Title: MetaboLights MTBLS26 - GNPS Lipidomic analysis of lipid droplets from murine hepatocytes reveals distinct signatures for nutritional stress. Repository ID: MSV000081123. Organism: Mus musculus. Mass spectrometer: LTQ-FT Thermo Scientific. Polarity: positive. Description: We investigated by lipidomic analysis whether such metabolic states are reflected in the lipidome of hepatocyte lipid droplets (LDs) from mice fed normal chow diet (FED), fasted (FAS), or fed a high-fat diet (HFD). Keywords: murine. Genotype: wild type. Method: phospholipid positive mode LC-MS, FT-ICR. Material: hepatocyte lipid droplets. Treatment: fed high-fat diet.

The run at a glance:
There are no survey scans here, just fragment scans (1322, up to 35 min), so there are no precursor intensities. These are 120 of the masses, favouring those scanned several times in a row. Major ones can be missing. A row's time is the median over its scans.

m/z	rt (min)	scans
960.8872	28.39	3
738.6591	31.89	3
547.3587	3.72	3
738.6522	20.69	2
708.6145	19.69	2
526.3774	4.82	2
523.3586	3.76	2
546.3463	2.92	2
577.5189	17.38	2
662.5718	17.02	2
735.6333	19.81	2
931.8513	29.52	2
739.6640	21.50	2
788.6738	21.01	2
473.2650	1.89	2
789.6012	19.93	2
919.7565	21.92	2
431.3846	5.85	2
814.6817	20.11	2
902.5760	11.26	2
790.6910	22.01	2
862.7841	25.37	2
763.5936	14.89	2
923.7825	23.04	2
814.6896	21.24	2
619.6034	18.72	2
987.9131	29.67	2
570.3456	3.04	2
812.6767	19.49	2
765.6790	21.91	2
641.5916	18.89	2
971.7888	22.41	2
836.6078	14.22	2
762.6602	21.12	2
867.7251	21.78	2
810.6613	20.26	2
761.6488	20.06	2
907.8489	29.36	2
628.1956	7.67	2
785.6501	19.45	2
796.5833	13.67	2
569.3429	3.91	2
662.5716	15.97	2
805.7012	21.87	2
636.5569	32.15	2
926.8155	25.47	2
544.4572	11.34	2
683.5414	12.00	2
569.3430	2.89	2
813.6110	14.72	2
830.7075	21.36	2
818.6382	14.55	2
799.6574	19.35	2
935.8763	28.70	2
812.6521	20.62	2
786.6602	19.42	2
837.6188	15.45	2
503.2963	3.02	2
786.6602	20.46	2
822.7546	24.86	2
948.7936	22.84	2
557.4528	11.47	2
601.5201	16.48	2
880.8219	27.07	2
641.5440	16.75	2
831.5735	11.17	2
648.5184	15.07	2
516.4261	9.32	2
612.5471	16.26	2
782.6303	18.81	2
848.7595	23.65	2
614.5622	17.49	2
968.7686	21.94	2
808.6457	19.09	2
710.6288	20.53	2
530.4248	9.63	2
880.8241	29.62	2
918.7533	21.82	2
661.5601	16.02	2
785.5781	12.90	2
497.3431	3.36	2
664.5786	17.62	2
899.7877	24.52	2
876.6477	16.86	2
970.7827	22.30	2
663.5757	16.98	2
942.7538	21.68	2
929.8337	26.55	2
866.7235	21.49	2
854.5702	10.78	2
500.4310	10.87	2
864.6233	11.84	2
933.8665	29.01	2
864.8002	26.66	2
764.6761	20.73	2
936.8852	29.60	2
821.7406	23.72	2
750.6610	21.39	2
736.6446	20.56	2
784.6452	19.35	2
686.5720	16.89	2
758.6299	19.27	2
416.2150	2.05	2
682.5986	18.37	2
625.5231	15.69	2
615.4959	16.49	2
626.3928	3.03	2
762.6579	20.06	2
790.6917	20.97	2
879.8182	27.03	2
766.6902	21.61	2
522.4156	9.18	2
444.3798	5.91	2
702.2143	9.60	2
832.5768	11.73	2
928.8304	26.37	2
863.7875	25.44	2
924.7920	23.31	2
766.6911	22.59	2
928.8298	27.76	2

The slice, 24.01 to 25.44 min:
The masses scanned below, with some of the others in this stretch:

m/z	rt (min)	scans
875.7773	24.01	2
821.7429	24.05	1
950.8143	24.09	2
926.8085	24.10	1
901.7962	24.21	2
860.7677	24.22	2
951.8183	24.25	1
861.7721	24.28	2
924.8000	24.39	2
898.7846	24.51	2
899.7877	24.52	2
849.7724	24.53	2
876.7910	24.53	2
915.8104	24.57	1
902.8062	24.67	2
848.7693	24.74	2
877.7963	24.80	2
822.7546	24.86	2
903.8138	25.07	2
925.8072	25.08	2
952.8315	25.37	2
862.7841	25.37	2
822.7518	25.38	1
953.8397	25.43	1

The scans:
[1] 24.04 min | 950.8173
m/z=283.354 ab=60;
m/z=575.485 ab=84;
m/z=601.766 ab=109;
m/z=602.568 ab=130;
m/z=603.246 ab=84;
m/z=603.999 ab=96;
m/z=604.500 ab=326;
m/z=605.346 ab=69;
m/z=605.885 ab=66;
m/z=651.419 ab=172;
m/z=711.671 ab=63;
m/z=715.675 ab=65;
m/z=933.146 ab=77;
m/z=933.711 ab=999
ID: Best ion formula, uncertain: C61H108NO6+. Some main peaks are unassigned, so the spectrum may be mixed.

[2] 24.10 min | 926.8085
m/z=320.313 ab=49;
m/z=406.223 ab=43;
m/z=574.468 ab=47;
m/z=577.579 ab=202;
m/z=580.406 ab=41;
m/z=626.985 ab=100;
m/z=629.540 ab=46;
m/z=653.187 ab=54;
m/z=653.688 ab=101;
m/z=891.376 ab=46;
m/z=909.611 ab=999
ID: Best ion formula, uncertain: C59H108NO6+. This scan alone may not settle the call. Some main peaks are unassigned, so the spectrum may be mixed.

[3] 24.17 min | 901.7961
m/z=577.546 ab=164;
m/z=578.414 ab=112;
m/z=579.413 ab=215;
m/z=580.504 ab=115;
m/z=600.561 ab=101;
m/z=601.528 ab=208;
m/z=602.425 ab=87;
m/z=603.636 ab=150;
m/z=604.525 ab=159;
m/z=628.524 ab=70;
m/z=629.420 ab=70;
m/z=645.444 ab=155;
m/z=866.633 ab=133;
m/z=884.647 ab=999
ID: Best ion formula, uncertain: C56H105N2O6+. Another ion of the same compound would help confirm this. Some main peaks are unassigned, so the spectrum may be mixed.

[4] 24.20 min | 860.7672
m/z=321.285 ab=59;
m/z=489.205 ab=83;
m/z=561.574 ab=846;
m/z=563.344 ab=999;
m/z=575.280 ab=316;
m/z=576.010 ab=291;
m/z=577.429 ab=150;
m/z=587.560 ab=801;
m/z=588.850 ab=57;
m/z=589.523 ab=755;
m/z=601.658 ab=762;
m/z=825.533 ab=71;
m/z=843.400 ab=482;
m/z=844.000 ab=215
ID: Best ion formula, uncertain: C54H102NO6+.

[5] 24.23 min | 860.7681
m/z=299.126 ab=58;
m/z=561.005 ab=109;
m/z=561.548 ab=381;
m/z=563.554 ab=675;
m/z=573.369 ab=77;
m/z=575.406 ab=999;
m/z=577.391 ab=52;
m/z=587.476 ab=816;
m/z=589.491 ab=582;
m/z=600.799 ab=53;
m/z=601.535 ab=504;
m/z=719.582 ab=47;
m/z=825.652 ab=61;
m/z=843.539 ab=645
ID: Best ion formula, uncertain: C54H102NO6+. Some main peaks are unassigned, so the spectrum may be mixed.

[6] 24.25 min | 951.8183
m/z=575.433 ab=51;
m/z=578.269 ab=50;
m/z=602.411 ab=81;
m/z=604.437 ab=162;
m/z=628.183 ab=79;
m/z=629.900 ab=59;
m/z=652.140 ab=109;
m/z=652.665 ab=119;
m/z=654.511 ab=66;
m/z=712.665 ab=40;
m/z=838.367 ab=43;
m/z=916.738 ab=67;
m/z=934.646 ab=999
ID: Best ion formula, uncertain: C61H108NO6+. The selected precursor is its M+1 isotope peak.

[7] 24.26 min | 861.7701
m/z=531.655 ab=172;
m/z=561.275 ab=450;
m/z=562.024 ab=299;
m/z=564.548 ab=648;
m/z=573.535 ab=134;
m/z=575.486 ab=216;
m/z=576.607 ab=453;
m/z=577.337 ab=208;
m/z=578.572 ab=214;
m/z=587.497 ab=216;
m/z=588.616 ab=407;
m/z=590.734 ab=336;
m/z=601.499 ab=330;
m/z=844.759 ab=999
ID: Best ion formula, uncertain: C54H102NO6+. The selected precursor is its M+1 isotope peak.

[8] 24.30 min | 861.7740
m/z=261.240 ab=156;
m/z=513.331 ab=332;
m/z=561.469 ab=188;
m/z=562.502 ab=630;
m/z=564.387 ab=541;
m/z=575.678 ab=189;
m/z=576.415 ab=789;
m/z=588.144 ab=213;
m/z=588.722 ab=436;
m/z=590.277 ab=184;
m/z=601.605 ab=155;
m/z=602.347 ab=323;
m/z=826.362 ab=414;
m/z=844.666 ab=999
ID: Best ion formula, uncertain: C54H102NO6+. The selected precursor is its M+1 isotope peak.

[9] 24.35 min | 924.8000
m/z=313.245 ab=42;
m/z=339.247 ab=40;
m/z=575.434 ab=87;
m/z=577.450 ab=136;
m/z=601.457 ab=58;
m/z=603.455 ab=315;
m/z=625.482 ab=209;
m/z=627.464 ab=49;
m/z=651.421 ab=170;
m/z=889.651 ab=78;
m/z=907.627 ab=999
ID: Best ion formula, uncertain: C59H106NO6+. Some main peaks are unassigned, so the spectrum may be mixed.

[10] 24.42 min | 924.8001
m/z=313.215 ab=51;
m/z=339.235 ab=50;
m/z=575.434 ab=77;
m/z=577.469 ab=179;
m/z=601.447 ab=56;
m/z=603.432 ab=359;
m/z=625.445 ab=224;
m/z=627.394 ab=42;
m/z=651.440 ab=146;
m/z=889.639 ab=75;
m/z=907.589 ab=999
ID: Best ion formula, uncertain: C59H106NO6+. This scan alone may not settle the call. Some main peaks are unassigned, so the spectrum may be mixed.

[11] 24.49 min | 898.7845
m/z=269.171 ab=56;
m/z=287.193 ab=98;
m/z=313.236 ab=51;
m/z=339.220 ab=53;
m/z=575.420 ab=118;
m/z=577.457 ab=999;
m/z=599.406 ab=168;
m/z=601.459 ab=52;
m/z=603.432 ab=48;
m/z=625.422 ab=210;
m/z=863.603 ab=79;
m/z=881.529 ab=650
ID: Best ion formula, uncertain: C57H104NO6+. This scan alone may not settle the call. Some main peaks are unassigned, so the spectrum may be mixed.

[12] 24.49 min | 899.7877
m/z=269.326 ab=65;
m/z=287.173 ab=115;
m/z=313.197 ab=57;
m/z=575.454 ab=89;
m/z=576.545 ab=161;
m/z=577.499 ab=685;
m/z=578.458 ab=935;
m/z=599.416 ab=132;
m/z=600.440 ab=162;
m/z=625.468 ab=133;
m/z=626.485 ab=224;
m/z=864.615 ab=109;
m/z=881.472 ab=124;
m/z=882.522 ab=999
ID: Best ion formula, uncertain: C57H104NO6+. The selected precursor is its M+1 isotope peak.

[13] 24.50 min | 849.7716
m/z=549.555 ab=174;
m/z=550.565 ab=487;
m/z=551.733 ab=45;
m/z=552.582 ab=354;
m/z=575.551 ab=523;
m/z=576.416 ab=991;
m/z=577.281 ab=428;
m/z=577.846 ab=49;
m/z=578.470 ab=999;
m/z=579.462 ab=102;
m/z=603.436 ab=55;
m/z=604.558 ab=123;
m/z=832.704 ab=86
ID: Best ion formula, uncertain: C53H102NO6+. The selected precursor is its M+1 isotope peak.

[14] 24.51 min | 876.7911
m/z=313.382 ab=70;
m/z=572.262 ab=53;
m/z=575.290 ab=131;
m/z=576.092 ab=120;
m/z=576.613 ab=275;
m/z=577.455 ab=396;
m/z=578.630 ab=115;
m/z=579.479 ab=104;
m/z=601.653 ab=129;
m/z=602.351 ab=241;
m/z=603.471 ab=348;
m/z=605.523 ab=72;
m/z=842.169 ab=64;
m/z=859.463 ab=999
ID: Best ion formula, uncertain: C55H104NO6+. The selected precursor is its M+2 isotope peak.

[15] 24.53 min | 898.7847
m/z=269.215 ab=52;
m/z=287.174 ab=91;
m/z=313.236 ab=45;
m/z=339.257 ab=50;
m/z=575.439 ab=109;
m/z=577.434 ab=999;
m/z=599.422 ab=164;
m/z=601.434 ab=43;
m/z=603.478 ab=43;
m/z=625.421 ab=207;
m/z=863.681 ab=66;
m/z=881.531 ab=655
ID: Best ion formula, uncertain: C57H104NO6+. This scan alone may not settle the call. Some main peaks are unassigned, so the spectrum may be mixed.

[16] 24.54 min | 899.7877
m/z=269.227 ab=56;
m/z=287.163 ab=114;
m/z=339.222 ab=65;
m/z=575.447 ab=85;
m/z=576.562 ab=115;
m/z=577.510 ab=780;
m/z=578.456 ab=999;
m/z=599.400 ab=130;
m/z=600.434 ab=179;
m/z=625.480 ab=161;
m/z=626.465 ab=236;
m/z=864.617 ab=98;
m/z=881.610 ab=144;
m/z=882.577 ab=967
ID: Best ion formula, uncertain: C57H104NO6+. The selected precursor is its M+1 isotope peak.

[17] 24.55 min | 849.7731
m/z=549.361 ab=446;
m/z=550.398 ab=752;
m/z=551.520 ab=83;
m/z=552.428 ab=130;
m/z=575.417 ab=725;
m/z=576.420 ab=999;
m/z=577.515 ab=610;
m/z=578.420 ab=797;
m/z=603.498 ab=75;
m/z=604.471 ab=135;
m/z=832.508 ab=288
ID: Best ion formula, uncertain: C53H102NO6+. The selected precursor is its M+1 isotope peak.

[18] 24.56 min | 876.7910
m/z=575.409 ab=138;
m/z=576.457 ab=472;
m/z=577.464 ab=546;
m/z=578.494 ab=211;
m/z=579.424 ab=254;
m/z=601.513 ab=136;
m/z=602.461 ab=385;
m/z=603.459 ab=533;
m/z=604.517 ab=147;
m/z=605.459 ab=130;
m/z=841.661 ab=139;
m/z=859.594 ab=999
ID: Best ion formula, uncertain: C55H104NO6+. The selected precursor is its M+2 isotope peak.

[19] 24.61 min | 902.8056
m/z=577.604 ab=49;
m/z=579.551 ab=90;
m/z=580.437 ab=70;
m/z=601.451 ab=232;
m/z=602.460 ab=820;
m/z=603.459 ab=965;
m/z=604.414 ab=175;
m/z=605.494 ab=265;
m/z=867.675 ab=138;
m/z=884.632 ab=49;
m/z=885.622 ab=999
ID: Best ion formula, uncertain: C57H106NO6+. The selected precursor is its M+2 isotope peak.

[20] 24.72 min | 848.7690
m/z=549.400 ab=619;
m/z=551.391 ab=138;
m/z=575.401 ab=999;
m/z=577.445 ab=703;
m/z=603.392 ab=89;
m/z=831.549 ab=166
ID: Best ion formula, uncertain: C53H102NO6+. Some main peaks are unassigned, so the spectrum may be mixed.

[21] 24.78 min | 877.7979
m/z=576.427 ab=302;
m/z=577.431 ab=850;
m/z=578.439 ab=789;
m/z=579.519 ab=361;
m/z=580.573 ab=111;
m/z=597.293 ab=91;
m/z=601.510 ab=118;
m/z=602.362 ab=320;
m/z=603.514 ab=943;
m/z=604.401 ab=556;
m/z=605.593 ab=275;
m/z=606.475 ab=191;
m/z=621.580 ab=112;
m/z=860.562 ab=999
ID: Best ion formula, uncertain: C55H106NO6+. The selected precursor is its M+1 isotope peak.

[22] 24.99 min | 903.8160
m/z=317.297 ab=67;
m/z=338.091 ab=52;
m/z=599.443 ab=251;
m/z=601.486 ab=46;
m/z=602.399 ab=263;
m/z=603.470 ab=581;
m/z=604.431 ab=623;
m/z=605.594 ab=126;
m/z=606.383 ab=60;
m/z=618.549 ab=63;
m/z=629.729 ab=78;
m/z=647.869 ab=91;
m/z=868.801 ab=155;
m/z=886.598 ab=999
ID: Best ion formula, uncertain: C57H108NO6+. The selected precursor is its M+1 isotope peak.

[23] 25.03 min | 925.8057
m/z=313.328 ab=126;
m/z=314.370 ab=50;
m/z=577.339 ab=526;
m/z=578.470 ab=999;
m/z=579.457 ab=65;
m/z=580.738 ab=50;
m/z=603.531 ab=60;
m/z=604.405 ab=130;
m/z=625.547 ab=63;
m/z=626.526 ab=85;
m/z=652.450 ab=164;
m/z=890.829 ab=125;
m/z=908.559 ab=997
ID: Best ion formula, uncertain: C59H106NO6+. The selected precursor is its M+1 isotope peak.

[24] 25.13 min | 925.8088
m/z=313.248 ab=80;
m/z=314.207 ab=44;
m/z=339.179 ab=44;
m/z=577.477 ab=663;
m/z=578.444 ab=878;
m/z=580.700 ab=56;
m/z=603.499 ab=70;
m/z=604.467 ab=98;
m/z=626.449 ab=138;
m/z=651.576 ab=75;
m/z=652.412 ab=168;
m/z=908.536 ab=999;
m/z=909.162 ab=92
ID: Best ion formula, uncertain: C59H106NO6+. The selected precursor is its M+1 isotope peak.

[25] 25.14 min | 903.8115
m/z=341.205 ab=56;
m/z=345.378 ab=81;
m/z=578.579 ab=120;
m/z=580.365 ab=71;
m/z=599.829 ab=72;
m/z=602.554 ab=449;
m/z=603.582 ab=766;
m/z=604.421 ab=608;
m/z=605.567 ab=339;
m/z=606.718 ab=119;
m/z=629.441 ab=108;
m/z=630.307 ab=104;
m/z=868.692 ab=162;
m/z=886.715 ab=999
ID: Best ion formula, uncertain: C57H108NO6+. The selected precursor is its M+1 isotope peak.

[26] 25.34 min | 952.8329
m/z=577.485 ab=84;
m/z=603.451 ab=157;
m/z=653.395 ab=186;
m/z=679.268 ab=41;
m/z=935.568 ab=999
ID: Best ion formula, uncertain: C61H110NO6+. Some main peaks are unassigned, so the spectrum may be mixed.

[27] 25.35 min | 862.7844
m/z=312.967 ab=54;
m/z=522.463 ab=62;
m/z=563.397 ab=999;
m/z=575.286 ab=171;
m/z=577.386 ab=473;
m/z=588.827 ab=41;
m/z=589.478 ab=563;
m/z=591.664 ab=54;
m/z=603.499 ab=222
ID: Best ion formula, uncertain: C54H104NO6+. This scan alone may not settle the call. Some main peaks are unassigned, so the spectrum may be mixed.

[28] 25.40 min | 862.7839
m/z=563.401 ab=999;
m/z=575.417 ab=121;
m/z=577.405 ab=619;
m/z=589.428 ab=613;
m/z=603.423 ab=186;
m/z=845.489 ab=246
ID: Best ion formula, uncertain: C54H104NO6+. This scan alone may not settle the call. Some main peaks are unassigned, so the spectrum may be mixed.

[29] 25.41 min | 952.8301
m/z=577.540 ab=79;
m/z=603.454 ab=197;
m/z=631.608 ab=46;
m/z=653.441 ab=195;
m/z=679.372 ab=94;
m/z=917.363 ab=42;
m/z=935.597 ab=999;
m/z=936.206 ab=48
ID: Best ion formula, uncertain: C61H110NO6+. Some main peaks are unassigned, so the spectrum may be mixed.

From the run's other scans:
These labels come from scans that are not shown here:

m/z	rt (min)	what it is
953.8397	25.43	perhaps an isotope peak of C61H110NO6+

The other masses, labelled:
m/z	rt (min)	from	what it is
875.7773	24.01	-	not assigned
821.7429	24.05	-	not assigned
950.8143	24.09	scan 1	tentatively C61H108NO6+ (the spectrum may be mixed)
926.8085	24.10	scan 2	tentatively C59H108NO6+ (the spectrum may be mixed)
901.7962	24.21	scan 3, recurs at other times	tentatively C56H105N2O6+ (the spectrum may be mixed) (perhaps background, or a peak's tail)
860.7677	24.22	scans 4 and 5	tentatively C54H102NO6+
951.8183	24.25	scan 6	perhaps an isotope peak of C61H108NO6+
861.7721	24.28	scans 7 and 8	perhaps an isotope peak of C54H102NO6+
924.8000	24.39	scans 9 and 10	tentatively C59H106NO6+ (the spectrum may be mixed)
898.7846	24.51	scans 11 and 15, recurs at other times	tentatively C57H104NO6+ (the spectrum may be mixed) (perhaps background, or a peak's tail)
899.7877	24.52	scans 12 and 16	perhaps an isotope peak of C57H104NO6+
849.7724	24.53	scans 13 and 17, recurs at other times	perhaps an isotope peak of C53H102NO6+ (perhaps background, or a peak's tail)
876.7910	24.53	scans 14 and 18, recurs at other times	perhaps an isotope peak of C55H104NO6+ (perhaps background, or a peak's tail)
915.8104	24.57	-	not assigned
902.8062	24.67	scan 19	perhaps an isotope peak of C57H106NO6+
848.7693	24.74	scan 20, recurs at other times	tentatively C53H102NO6+ (the spectrum may be mixed) (perhaps background, or a peak's tail)
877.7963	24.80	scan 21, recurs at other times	perhaps an isotope peak of C55H106NO6+ (perhaps background, or a peak's tail)
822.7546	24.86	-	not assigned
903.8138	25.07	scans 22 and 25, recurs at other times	perhaps an isotope peak of C57H108NO6+ (perhaps background, or a peak's tail)
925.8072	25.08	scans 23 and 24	perhaps an isotope peak of C59H106NO6+
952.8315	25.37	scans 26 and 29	tentatively C61H110NO6+ (the spectrum may be mixed)
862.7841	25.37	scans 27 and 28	tentatively C54H104NO6+ (the spectrum may be mixed)
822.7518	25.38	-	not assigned